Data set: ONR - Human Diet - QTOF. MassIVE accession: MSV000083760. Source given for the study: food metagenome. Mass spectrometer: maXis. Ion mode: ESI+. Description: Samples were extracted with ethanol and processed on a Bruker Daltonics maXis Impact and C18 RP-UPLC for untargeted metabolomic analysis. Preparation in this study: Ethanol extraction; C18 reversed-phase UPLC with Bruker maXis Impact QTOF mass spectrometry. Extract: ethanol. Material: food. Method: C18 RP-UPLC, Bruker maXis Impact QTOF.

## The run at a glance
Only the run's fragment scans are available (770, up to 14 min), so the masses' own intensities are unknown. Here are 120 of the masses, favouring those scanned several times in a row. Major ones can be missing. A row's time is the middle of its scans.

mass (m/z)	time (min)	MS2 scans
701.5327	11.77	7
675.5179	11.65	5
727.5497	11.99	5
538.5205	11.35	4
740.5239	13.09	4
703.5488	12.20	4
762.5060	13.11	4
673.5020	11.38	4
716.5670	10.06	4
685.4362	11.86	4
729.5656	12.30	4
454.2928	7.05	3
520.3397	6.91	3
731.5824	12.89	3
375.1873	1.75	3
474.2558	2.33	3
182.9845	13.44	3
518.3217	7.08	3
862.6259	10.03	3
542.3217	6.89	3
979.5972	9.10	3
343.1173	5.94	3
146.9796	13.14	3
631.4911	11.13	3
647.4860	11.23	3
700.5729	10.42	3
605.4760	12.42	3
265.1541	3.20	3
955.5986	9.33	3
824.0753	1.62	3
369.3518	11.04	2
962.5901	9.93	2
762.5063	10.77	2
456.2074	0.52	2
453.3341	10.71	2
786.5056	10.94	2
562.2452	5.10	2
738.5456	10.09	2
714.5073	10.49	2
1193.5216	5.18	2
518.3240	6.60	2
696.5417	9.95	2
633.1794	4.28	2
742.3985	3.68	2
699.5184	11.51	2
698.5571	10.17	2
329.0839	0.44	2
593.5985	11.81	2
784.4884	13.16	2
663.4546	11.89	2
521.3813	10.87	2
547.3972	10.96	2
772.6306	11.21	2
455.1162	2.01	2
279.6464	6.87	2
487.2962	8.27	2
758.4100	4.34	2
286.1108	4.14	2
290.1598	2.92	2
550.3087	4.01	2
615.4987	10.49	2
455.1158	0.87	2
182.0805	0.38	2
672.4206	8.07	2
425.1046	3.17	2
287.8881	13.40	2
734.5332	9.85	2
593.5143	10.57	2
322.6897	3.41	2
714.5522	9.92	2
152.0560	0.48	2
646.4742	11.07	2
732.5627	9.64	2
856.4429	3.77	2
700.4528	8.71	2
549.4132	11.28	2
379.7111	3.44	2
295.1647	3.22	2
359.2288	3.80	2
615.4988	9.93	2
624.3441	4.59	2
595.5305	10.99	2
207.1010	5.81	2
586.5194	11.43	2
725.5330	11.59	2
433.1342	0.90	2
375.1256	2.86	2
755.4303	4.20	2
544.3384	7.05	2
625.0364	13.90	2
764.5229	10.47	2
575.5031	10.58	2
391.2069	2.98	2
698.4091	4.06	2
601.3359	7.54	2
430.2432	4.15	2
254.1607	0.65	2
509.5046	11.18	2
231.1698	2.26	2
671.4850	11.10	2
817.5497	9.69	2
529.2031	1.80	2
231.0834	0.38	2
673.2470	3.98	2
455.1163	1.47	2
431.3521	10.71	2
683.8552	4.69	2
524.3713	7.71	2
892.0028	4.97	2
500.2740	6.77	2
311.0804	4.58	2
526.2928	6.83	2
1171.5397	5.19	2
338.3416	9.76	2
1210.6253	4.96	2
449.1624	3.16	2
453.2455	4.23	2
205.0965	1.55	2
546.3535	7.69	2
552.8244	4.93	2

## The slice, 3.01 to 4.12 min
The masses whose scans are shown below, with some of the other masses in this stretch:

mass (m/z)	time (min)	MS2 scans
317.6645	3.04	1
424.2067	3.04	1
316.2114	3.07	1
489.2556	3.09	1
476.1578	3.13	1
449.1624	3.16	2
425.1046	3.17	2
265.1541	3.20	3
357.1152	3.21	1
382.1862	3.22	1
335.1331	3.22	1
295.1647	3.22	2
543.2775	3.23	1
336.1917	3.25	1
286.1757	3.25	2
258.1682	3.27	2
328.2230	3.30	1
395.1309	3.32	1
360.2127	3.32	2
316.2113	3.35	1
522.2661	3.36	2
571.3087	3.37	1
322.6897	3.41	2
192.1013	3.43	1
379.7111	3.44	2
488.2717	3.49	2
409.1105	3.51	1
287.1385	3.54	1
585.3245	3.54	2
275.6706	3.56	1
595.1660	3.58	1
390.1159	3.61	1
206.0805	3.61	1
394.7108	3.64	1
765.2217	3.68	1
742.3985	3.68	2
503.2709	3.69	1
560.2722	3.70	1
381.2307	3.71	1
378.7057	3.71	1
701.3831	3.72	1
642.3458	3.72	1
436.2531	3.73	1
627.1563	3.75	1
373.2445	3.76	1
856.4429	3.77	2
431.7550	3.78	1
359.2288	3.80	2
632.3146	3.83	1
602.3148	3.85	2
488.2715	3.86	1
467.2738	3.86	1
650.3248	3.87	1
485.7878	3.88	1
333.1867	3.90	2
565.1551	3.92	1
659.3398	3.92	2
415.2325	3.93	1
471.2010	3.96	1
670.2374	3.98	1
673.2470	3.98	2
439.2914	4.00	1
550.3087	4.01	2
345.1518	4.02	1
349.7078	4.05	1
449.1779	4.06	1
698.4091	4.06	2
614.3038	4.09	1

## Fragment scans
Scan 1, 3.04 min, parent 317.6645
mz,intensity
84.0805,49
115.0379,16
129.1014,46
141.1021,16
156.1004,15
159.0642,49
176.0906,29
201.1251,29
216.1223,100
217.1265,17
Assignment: By mass alone: 115.0379 C5H7O3+, 84.0805 C5H10N+.

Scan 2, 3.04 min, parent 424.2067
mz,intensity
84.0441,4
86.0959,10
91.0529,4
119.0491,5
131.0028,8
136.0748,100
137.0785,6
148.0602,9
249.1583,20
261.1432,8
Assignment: Ion C20H30N3O7+, likely [M+H]+ of C20H29N3O7; structure open.
Chance of each structure for C20H29N3O7 [M+H]+:
Tyr-Leu-Glu, CC(C)CC(NC(=O)C(N)Cc1ccc(O)cc1)C(=O)NC(CCC(=O)O)C(=O)O, p=49%
Tyr-Ile-Glu, CCC(C)C(NC(=O)C(N)Cc1ccc(O)cc1)C(=O)NC(CCC(=O)O)C(=O)O, p=5%
other, p=46%
Peak assignments:
m/z 261.1432 C11H21N2O5+
m/z 249.1583 C14H21N2O2+
m/z 148.0602 C5H10NO4+
m/z 136.0748 C8H10NO+
m/z 119.0491 C8H7O+
m/z 91.0529 C7H7+
m/z 86.0959 C5H12N+

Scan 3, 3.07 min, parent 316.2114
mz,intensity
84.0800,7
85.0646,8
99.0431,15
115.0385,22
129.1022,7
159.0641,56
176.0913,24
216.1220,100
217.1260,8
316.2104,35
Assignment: [M+H]+ of C16H29NO5; best candidate, uncertain: COC(=O)CCC(=O)OCCN1C(C)(C)CC(O)CC1(C)C.
Chance of each structure for C16H29NO5 [M+H]+:
COC(=O)CCC(=O)OCCN1C(C)(C)CC(O)CC1(C)C, p=63%
C=C(CC(=O)OC)OOCCN1C(C)(C)CC(O)CC1(C)C, p=6%
COC(=O)CCC(=O)OCCN1C(C)(C)CCC(O)C1(C)C, p=3%
other, p=28%
Peak assignments:
m/z 316.2104 C16H30NO5+ precursor
m/z 216.1220 C10H18NO4+
m/z 176.0913 C7H14NO4+
m/z 159.0641 C7H11O4+
m/z 115.0385 C5H7O3+
m/z 99.0431 C5H7O2+
m/z 85.0646 C5H9O+
m/z 84.0800 C5H10N+

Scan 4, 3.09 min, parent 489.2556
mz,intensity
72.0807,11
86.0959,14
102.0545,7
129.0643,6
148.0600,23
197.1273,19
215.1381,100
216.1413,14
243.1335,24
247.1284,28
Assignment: Ion formula C21H37N4O9+; adduct and structure open. Class: Polypeptides.
Peak assignments:
m/z 247.1284 C10H19N2O5+
m/z 243.1335 C11H19N2O4+
m/z 215.1381 C10H19N2O3+
m/z 197.1273 C10H17N2O2+
m/z 148.0600 C5H10NO4+
m/z 102.0545 C4H8NO2+
m/z 86.0959 C5H12N+
m/z 72.0807 C4H10N+

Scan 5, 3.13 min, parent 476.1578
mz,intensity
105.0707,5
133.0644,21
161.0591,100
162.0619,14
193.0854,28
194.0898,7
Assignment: Ion formula probably C20H30NO10S+.
Peak assignments:
m/z 193.0854 C11H13O3+
m/z 161.0591 C10H9O2+
m/z 133.0644 C9H9O+

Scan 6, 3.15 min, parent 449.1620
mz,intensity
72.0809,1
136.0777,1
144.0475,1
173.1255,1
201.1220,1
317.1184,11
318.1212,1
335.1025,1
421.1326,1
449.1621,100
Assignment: Mass differences fit C5H8O4 to 317.1184. By mass alone: 72.0809 C4H10N+.

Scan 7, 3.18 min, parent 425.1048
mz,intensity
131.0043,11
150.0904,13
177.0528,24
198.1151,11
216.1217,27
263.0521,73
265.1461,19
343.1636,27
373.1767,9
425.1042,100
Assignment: Ion formula probably C17H22NaO11+. A better scan would help confirm this.

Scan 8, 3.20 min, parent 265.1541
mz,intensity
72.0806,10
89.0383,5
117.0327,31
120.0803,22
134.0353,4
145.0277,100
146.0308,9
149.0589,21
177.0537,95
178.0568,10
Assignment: Level 2: Feruloylputrescine | C14H20N2O3 | [M+H]+ | C(N)CCCNC(=O)C=Cc1ccc(O)c(OC)c1.
Peak assignments:
m/z 177.0537 C10H9O3+ feruloyl acylium
m/z 149.0589 C9H9O2+ (*C=Cc1ccc(O)c(OC)c1)
m/z 145.0277 C9H5O2+
m/z 117.0327 C8H5O+
m/z 89.0383 C7H5+
m/z 72.0806 C4H10N+ (*CCCCN)

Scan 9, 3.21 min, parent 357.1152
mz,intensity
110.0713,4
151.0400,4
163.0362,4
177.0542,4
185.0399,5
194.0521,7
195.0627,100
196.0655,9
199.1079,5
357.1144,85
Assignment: Ion C14H22NaO9+, likely [M+Na]+ of C14H22O9; structure open.
Peak assignments:
m/z 357.1144 C14H22NaO9+ precursor
m/z 199.1079 C12H16NaO+
m/z 195.0627 C8H12NaO4+
m/z 163.0362 C7H8NaO3+

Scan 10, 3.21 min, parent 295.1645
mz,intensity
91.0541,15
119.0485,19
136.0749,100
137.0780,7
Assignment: H-Tyr-Leu-OH, CC(C)CC(NC(=O)C(N)Cc1ccc(O)cc1)C(=O)O or a close isomer (C15H22N2O4, [M+H]+).
Chance of each structure for C15H22N2O4 [M+H]+:
H-Tyr-Leu-OH, CC(C)CC(NC(=O)C(N)Cc1ccc(O)cc1)C(=O)O, p=41%
H-Tyr-Ile-OH, CCC(C)C(NC(=O)C(N)Cc1ccc(O)cc1)C(=O)O, p=9%
other, p=50%
Peak assignments:
m/z 136.0749 C8H10NO+
m/z 119.0485 C8H7O+
m/z 91.0541 C7H7+

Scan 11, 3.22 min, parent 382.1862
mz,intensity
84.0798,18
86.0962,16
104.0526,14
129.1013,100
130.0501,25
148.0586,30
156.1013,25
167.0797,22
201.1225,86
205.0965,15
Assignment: By mass alone: 156.1013 C8H14NO2+, 130.0501 C5H8NO3+, 86.0962 C5H12N+, 84.0798 C5H10N+.

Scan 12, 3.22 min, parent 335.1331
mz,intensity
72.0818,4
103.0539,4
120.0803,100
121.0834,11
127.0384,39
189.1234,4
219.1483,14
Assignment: Appears at about the same time as scan 9, and together they fit one molecule, C14H22O9, as [M+Na]+ there and [M+H]+ here. Without that clue: By mass alone: 127.0384 C6H7O3+, 120.0803 C8H10N+.

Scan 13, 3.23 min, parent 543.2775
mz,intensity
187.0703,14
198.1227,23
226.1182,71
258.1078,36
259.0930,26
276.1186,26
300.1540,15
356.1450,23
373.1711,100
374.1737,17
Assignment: Ion C23H39N6O9+, likely [M+H]+ of C23H38N6O9; structure open.
Peak assignments:
m/z 373.1711 C15H25N4O7+
m/z 300.1540 C13H22N3O5+
m/z 276.1186 C10H18N3O6+
m/z 259.0930 C11H11N6O2+
m/z 258.1078 C10H16N3O5+
m/z 226.1182 C10H16N3O3+
m/z 198.1227 C9H16N3O2+
m/z 187.0703 C7H11N2O4+

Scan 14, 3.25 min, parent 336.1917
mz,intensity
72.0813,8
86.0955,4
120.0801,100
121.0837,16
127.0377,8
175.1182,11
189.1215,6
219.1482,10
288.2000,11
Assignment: Tentatively Phe-Ala-Val, CC(NC(=O)C(N)Cc1ccccc1)C(=O)NC(C(=O)O)C(C)C or a related isomer (C17H25N3O4, [M+H]+). Class: Carboxylic acids and derivatives.
Chance of each structure for C17H25N3O4 [M+H]+:
Phe-Ala-Val, CC(NC(=O)C(N)Cc1ccccc1)C(=O)NC(C(=O)O)C(C)C, p=30%
Phe-Val-Ala, CC(NC(=O)C(NC(=O)C(N)Cc1ccccc1)C(C)C)C(=O)O, p=14%
Phe-Gly-Ile, CCC(C)C(NC(=O)CNC(=O)C(N)Cc1ccccc1)C(=O)O, p=3%
other, p=53%
Peak assignments:
m/z 219.1482 C13H19N2O+
m/z 127.0377 C6H7O3+
m/z 120.0801 C8H10N+
m/z 86.0955 C5H12N+
m/z 72.0813 C4H10N+

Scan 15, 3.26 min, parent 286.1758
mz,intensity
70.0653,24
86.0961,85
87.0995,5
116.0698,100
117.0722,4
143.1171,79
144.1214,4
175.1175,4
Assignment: Ion C13H24N3O4+, likely [M+H]+ of C13H23N3O4; structure open.
Chance of each structure for C13H23N3O4 [M+H]+:
Gly-Ile-Pro, CCC(C)C(NC(=O)CN)C(=O)N1CCCC1C(=O)O, p=46%
Gly-Leu-Pro, CC(C)CC(NC(=O)CN)C(=O)N1CCCC1C(=O)O, p=4%
other, p=50%
Peak assignments:
m/z 143.1171 C7H15N2O+
m/z 116.0698 C5H10NO2+
m/z 86.0961 C5H12N+
m/z 70.0653 C4H8N+

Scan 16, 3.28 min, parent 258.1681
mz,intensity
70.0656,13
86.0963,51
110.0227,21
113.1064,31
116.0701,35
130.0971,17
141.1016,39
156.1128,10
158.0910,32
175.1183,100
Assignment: By mass alone: 116.0701 C5H10NO2+, 113.1064 C6H13N2+, 86.0963 C5H12N+.

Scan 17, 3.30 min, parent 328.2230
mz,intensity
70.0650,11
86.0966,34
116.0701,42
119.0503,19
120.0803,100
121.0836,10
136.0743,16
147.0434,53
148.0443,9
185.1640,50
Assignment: Ion C16H30N3O4+, likely [M+H]+ of C16H29N3O4; structure open.
Chance of each structure for C16H29N3O4 [M+H]+:
Val-Ile-Pro, CCC(C)C(NC(=O)C(N)C(C)C)C(=O)N1CCCC1C(=O)O, p=15%
Val-Leu-Pro, CC(C)CC(NC(=O)C(N)C(C)C)C(=O)N1CCCC1C(=O)O, p=14%
Leu-Val-Pro, CC(C)CC(N)C(=O)NC(C(=O)N1CCCC1C(=O)O)C(C)C, p=8%
Ile-Val-Pro, CCC(C)C(N)C(=O)NC(C(=O)N1CCCC1C(=O)O)C(C)C, p=5%
other, p=58%
Peak assignments:
m/z 185.1640 C10H21N2O+
m/z 147.0434 C9H7O2+
m/z 136.0743 C8H10NO+
m/z 120.0803 C8H10N+
m/z 116.0701 C5H10NO2+
m/z 86.0966 C5H12N+
m/z 70.0650 C4H8N+

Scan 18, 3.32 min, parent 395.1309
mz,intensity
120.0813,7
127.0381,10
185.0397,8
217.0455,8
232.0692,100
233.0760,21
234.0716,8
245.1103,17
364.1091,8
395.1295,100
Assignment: [M+Na]+ of C17H24O9; probably Syringin, COc1cc(C=CCO)cc(OC)c1OC1OC(CO)C(O)C(O)C1O or a near isomer.
Peak assignments:
m/z 395.1295 C17H24NaO9+ precursor
m/z 232.0692 C11H13NaO4+•
m/z 217.0455 C10H10NaO4+
m/z 127.0381 C6H7O3+

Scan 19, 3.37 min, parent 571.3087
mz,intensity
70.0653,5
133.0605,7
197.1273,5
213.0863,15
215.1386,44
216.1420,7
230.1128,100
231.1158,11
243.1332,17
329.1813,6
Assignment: Ion C25H43N6O9+, likely [M+H]+ of C25H42N6O9; structure open. Class: Polypeptides.
Chance of each structure for C25H42N6O9 [M+H]+:
CCC(C)C(NC(=O)C(N)CCC(=O)O)C(=O)NC(C(=O)N1CCCC1C(=O)NC(CC(N)=O)C(=O)O)C(C)C, p=49%
other, p=51%
Peak assignments:
m/z 329.1813 C14H25N4O5+
m/z 230.1128 C9H16N3O4+
m/z 215.1386 C10H19N2O3+
m/z 213.0863 C9H13N2O4+
m/z 197.1273 C10H17N2O2+
m/z 133.0605 C4H9N2O3+
m/z 70.0653 C4H8N+

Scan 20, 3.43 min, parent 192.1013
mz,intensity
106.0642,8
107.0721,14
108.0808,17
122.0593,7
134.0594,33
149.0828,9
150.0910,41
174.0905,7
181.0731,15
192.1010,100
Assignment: Ion formula C11H14NO2+; adduct and structure open.
Peak assignments:
m/z 192.1010 C11H14NO2+ precursor
m/z 174.0905 C11H12NO+ (H2O lost)
m/z 150.0910 C9H12NO+ (C2H2O lost)
m/z 149.0828 C9H11NO+•
m/z 134.0594 C8H8NO+ (C3H6O lost)
m/z 122.0593 C7H8NO+ (C4H6O lost)
m/z 108.0808 C7H10N+ (C4H4O2 lost)
m/z 107.0721 C7H9N+•
m/z 106.0642 C7H8N+ (C4H6O2 lost)

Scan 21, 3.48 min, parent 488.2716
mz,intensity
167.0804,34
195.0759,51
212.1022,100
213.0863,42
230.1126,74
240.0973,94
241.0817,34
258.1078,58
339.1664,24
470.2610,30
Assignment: Ion C21H38N5O8+, likely [M+H]+ of C21H37N5O8; structure open.
Chance of each structure for C21H37N5O8 [M+H]+:
CC(C)CC(NC(=O)C(NC(=O)C(CCC(=O)O)NC(=O)C(N)CCC(N)=O)C(C)C)C(=O)O (in silico), p=8%
CCC(C)C(NC(=O)C(NC(=O)C(CCC(=O)O)NC(=O)C(N)CCC(N)=O)C(C)C)C(=O)O (in silico), p=5%
other, p=87%
Peak assignments:
m/z 470.2610 C21H36N5O7+ (H2O lost)
m/z 258.1078 C10H16N3O5+
m/z 241.0817 C10H13N2O5+
m/z 240.0973 C10H14N3O4+
m/z 230.1126 C9H16N3O4+
m/z 213.0863 C9H13N2O4+
m/z 212.1022 C9H14N3O3+
m/z 195.0759 C9H11N2O3+
m/z 167.0804 C8H11N2O2+

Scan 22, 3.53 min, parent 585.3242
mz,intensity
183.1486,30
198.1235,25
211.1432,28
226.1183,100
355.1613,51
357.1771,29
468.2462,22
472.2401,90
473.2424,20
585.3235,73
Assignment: Ion C26H45N6O9+, likely [M+H]+ of C26H44N6O9; structure open.
Chance of each structure for C26H44N6O9 [M+H]+:
CC(C)CC(N)C(=O)N1CCCC1C(=O)NC(CCC(N)=O)C(=O)NC(CCC(=O)O)C(=O)NC(C(=O)O)C(C)C (in silico), p=11%
CCC(C)C(N)C(=O)N1CCCC1C(=O)NC(CCC(N)=O)C(=O)NC(CCC(=O)O)C(=O)NC(C(=O)O)C(C)C (in silico), p=6%
other, p=83%
Peak assignments:
m/z 585.3235 C26H45N6O9+ precursor
m/z 226.1183 C10H16N3O3+
m/z 211.1432 C11H19N2O2+
m/z 198.1235 C9H16N3O2+
m/z 183.1486 C10H19N2O+

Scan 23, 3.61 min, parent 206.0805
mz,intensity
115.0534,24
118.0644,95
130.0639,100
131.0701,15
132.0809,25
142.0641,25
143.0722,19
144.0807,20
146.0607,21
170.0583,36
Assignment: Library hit: Indolelactic acid; C11H11NO3; [M+H]+; O=C(O)C(O)Cc1c[nH]c2ccccc12.
Peak assignments:
m/z 144.0807 C10H10N+ (CH2O3 lost)
m/z 143.0722 C10H9N+•
m/z 142.0641 C10H8N+ (CH2O2 + H2O lost)
m/z 132.0809 C9H10N+ (*Cc1c[nH]c2ccccc12)
m/z 130.0639 C9H8N+ indolylmethyl (quinolinium)
m/z 118.0644 C8H8N+ (*c1c[nH]c2ccccc12)
m/z 115.0534 C9H7+ (C2H5NO3 lost)

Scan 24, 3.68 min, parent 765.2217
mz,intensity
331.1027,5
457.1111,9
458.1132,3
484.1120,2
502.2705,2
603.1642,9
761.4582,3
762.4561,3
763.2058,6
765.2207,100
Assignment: Ion formula C33H42NaO19+; adduct and structure open. Class: Flavonoids.
Chance of each structure for C33H42O19 [M+Na]+:
Troxerutin, CC1OC(OCC2OC(Oc3c(-c4ccc(OCCO)c(OCCO)c4)oc4cc(OCCO)cc(O)c4c3=O)C(O)C(O)C2O)C(O)C(O)C1O, p=23%
CC1OC(OC2C(Oc3cc(O)c4c(c3)OC(c3ccc(O)cc3)CC4=O)OC(CO)C(O)C2O)C(O)C(O)C1OC1OC(CO)C(O)C(O)C1O, p=4%
CC1OC(OCC2OC(Oc3c(-c4ccc(OCCO)c(O)c4)oc4cc(OCCO)cc(OCCO)c4c3=O)C(O)C(O)C2O)C(O)C(O)C1O, p=4%
CC1OC(OC2C(CO)OC(Oc3c(-c4ccc(OCCO)c(OCCO)c4)oc4cc(OCCO)cc(O)c4c3=O)C(O)C2O)C(O)C(O)C1O, p=4%
other, p=65%
Peak assignments:
m/z 765.2207 C33H42NaO19+ precursor
m/z 603.1642 C27H32NaO14+
m/z 457.1111 C23H21O10+
m/z 331.1027 C14H19O9+

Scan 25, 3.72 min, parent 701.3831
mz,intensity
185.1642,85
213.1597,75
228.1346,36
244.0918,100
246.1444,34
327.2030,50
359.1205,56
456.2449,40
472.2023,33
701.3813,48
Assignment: Ion C30H53N8O11+, likely [M+H]+ of C30H52N8O11; structure open.
Peak assignments:
m/z 701.3813 C30H53N8O11+ precursor
m/z 472.2023 C19H30N5O9+
m/z 359.1205 C14H15N8O4+
m/z 244.0918 C9H14N3O5+
m/z 213.1597 C11H21N2O2+
m/z 185.1642 C10H21N2O+

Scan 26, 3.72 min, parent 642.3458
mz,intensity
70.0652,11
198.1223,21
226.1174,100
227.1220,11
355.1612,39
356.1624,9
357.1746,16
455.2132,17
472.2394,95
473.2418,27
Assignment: Ion C28H48N7O10+, likely [M+H]+ of C28H47N7O10; structure open.
Chance of each structure for C28H47N7O10 [M+H]+:
CCC(C)C(NC(=O)CN)C(=O)N1CCCC1C(=O)NC(CCC(N)=O)C(=O)NC(CCC(=O)O)C(=O)NC(C(=O)O)C(C)C (in silico), p=10%
other, p=90%
Peak assignments:
m/z 472.2394 C20H34N5O8+
m/z 226.1174 C10H16N3O3+
m/z 198.1223 C9H16N3O2+
m/z 70.0652 C4H8N+

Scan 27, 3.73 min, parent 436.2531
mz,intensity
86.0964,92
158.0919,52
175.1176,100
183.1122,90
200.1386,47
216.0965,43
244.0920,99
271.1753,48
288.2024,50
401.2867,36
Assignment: By mass alone: 158.0919 C6H12N3O2+, 86.0964 C5H12N+.

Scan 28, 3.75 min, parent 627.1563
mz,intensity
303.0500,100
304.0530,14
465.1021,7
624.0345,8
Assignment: Ion formula C27H31O17+; adduct and structure open. Class: Flavonoids.
Chance of each structure:
Delphinidin 3,5-diglucoside, OCC1OC(Oc2cc3c(OC4OC(CO)C(O)C(O)C4O)cc(O)cc3[o+]c2-c2cc(O)c(O)c(O)c2)C(O)C(O)C1O as [M]+, p=18%
q-Gal-glu, O=c1c(OC2OC(CO)C(O)C(O)C2O)c(-c2ccc(O)c(O)c2)oc2cc(OC3OC(CO)C(O)C(O)C3O)cc(O)c12 as [M+H]+, p=8%
other, p=74%
Peak assignments:
m/z 465.1021 C21H21O12+
m/z 303.0500 C15H11O7+

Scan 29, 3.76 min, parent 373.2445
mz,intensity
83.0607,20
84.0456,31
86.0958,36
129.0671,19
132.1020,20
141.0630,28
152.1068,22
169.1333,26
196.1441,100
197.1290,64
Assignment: Ion C17H33N4O5+, likely [M+H]+ of C17H32N4O5; structure open.
Chance of each structure for C17H32N4O5 [M+H]+:
Gln-Ile-Leu, CCC(C)C(NC(=O)C(N)CCC(N)=O)C(=O)NC(CC(C)C)C(=O)O, p=13%
Gln-Leu-Leu, CC(C)CC(NC(=O)C(CC(C)C)NC(=O)C(N)CCC(N)=O)C(=O)O, p=12%
Gln-Leu-Ile, CCC(C)C(NC(=O)C(CC(C)C)NC(=O)C(N)CCC(N)=O)C(=O)O, p=8%
Gln-Ile-Ile, CCC(C)C(NC(=O)C(NC(=O)C(N)CCC(N)=O)C(C)CC)C(=O)O, p=6%
other, p=61%
Peak assignments:
m/z 196.1441 C10H18N3O+
m/z 169.1333 C9H17N2O+
m/z 152.1068 C9H14NO+
m/z 132.1020 C6H14NO2+
m/z 86.0958 C5H12N+
m/z 83.0607 C4H7N2+

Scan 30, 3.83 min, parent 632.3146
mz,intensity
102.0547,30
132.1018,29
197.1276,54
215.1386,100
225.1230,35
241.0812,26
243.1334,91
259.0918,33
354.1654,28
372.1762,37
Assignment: Ion C27H46N5O12+, likely [M+H]+ of C27H45N5O12; structure open. Class: Carboxylic acids and derivatives.
Peak assignments:
m/z 372.1762 C16H26N3O7+
m/z 354.1654 C16H24N3O6+
m/z 259.0918 C10H15N2O6+
m/z 243.1334 C11H19N2O4+
m/z 241.0812 C10H13N2O5+
m/z 225.1230 C11H17N2O3+
m/z 215.1386 C10H19N2O3+
m/z 197.1276 C10H17N2O2+
m/z 132.1018 C6H14NO2+
m/z 102.0547 C4H8NO2+

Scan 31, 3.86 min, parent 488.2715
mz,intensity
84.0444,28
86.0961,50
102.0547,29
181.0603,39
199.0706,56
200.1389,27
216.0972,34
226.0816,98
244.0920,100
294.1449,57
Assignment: Ion C21H38N5O8+, likely [M+H]+ of C21H37N5O8; structure open.
Chance of each structure for C21H37N5O8 [M+H]+:
CC(C)CC(NC(=O)C(CC(C)C)NC(=O)C(CC(N)=O)NC(=O)C(N)CCC(=O)O)C(=O)O (in silico), p=6%
CCC(C)C(NC(=O)C(CC(N)=O)NC(=O)C(N)CCC(=O)O)C(=O)NC(CC(C)C)C(=O)O (in silico), p=5%
CCC(C)C(NC(=O)C(CC(C)C)NC(=O)C(CC(N)=O)NC(=O)C(N)CCC(=O)O)C(=O)O (in silico), p=3%
other, p=86%
Peak assignments:
m/z 244.0920 C9H14N3O5+
m/z 226.0816 C9H12N3O4+
m/z 216.0972 C8H14N3O4+
m/z 200.1389 C9H18N3O2+
m/z 199.0706 C8H11N2O4+
m/z 181.0603 C8H9N2O3+
m/z 102.0547 C4H8NO2+
m/z 86.0961 C5H12N+
m/z 84.0444 C4H6NO+

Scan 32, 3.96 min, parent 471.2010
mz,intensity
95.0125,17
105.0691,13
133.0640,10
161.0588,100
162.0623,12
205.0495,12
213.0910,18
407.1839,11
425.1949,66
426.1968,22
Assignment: Formula C26H30O8, ion [M+H]+. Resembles Limonin (c1cocc1C1OC(=O)C2OC23C1(C)CCC1C24COC(=O)CC2OC(C)(C)C4CC(=O)C13C) but not peak for peak; possibly an isomer.
Peak assignments:
m/z 425.1949 C25H29O6+ (CH2O2 lost)
m/z 407.1839 C25H27O5+ (CH2O2 + H2O lost)
m/z 213.0910 C14H13O2+
m/z 205.0495 C11H9O4+
m/z 161.0588 C10H9O2+
m/z 133.0640 C9H9O+
m/z 105.0691 C8H9+
m/z 95.0125 C5H3O2+

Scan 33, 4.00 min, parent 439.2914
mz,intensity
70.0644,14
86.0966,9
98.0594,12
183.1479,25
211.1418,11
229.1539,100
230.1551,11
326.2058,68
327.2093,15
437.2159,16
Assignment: Ion C22H39N4O5+, likely [M+H]+ of C22H38N4O5; structure open.
Chance of each structure for C22H38N4O5 [M+H]+:
CC(C)CC(N)C(=O)N1CCCC1C(=O)N1CCCC1C(=O)NC(CC(C)C)C(=O)O, p=9%
CCC(C)C(N)C(=O)N1CCCC1C(=O)N1CCCC1C(=O)NC(CC(C)C)C(=O)O (in silico), p=7%
CCC(C)C(NC(=O)C1CCCN1C(=O)C1CCCN1C(=O)C(N)CC(C)C)C(=O)O (in silico), p=4%
CCC(C)C(N)C(=O)N1CCCC1C(=O)N1CCCC1C(=O)NC(C(=O)O)C(C)CC (in silico), p=4%
other, p=76%
Peak assignments:
m/z 326.2058 C16H28N3O4+
m/z 229.1539 C11H21N2O3+
m/z 183.1479 C10H19N2O+
m/z 98.0594 C5H8NO+
m/z 86.0966 C5H12N+
m/z 70.0644 C4H8N+

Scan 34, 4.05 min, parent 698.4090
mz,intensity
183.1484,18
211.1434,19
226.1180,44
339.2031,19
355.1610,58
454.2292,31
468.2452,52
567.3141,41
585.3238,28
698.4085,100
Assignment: Ion C32H56N7O10+, likely [M+H]+ of C32H55N7O10; structure open.
Peak assignments:
m/z 698.4085 C32H56N7O10+ precursor
m/z 226.1180 C10H16N3O3+
m/z 211.1434 C11H19N2O2+
m/z 183.1484 C10H19N2O+

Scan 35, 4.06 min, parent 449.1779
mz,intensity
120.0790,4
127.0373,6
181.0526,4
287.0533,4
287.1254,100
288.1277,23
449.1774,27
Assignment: Ion C21H30NaO9+, likely [M+Na]+ of C21H30O9; structure open.
Peak assignments:
m/z 449.1774 C21H30NaO9+ precursor
m/z 287.1254 C15H20NaO4+

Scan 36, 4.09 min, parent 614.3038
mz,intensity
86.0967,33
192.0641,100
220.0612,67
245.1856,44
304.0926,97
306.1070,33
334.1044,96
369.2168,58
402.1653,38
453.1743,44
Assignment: By mass alone: 86.0967 C5H12N+.

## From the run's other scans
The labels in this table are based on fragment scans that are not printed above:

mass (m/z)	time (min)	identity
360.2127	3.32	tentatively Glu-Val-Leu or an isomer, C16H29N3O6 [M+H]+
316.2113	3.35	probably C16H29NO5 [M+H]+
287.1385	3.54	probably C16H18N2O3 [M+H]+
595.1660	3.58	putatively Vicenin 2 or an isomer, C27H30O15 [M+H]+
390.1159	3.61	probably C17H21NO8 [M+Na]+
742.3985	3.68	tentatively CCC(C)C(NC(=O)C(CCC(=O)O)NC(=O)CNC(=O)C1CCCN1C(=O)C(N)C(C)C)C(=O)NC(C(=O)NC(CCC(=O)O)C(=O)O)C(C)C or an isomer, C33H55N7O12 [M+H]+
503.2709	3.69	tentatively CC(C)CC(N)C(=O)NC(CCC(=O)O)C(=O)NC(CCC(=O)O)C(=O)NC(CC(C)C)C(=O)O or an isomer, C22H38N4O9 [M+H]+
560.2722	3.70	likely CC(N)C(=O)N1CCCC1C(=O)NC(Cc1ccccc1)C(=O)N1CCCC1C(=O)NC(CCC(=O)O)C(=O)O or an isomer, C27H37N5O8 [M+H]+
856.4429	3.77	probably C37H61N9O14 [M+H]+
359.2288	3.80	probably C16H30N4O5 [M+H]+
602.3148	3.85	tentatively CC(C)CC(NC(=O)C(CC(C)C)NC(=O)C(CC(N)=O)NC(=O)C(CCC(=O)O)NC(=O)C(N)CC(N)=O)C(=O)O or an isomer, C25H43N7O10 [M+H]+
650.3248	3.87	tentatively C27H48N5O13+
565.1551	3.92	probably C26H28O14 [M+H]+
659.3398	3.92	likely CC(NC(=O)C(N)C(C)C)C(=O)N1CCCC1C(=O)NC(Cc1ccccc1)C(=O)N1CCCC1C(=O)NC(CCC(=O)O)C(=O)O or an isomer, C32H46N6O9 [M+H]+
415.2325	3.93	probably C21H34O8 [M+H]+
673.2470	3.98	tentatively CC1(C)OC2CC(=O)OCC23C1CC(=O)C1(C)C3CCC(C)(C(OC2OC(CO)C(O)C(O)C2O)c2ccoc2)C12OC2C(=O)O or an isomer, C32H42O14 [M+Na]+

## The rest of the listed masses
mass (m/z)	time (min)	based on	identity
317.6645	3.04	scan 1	unknown
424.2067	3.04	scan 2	probably C20H29N3O7 [M+H]+
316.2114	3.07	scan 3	tentatively COC(=O)CCC(=O)OCCN1C(C)(C)CC(O)CC1(C)C, C16H29NO5 [M+H]+, usually a lab contaminant
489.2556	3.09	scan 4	C21H37N4O9+
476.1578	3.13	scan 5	tentatively C20H30NO10S+
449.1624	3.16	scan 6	unknown
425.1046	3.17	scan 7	tentatively C17H22NaO11+
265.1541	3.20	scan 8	putatively Feruloylputrescine, C14H20N2O3 [M+H]+
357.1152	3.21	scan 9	probably C14H22O9 [M+Na]+
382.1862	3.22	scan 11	unknown
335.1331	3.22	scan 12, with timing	probably [M+H]+ of the molecule that gives 357.1152 (C14H22O9)
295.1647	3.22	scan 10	H-Tyr-Leu-OH or an isomer, C15H22N2O4 [M+H]+
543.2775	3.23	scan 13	probably C23H38N6O9 [M+H]+
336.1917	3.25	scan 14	tentatively Phe-Ala-Val or an isomer, C17H25N3O4 [M+H]+
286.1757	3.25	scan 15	probably C13H23N3O4 [M+H]+
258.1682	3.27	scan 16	unknown
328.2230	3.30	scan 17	probably C16H29N3O4 [M+H]+
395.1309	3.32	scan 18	likely Syringin or an isomer, C17H24O9 [M+Na]+
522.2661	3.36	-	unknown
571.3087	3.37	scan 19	probably C25H42N6O9 [M+H]+
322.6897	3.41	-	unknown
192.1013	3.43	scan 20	C11H14NO2+
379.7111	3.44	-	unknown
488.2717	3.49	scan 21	probably C21H37N5O8 [M+H]+
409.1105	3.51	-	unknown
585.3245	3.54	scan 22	probably C26H44N6O9 [M+H]+
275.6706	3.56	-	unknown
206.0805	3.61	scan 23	putatively Indolelactic acid, C11H11NO3 [M+H]+
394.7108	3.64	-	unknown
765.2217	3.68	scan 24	C33H42NaO19+
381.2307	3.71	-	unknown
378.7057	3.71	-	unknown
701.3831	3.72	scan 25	probably C30H52N8O11 [M+H]+
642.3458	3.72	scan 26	probably C28H47N7O10 [M+H]+
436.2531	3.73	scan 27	unknown
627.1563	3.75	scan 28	C27H31O17+
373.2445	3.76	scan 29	probably C17H32N4O5 [M+H]+
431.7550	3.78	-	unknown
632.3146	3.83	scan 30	probably C27H45N5O12 [M+H]+
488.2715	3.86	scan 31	probably C21H37N5O8 [M+H]+
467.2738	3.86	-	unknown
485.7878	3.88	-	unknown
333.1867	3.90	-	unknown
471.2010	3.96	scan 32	tentatively Limonin or an isomer, C26H30O8 [M+H]+
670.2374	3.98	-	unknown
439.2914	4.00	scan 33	probably C22H38N4O5 [M+H]+
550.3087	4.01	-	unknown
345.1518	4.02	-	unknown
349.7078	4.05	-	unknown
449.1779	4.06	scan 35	probably C21H30O9 [M+Na]+
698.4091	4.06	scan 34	probably C32H55N7O10 [M+H]+
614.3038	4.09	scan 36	unknown

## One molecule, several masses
- At 3.21 min, 2 masses probably come from one molecule, C14H22O9: 357.1152 [M+Na]+ and 335.1331 [M+H]+.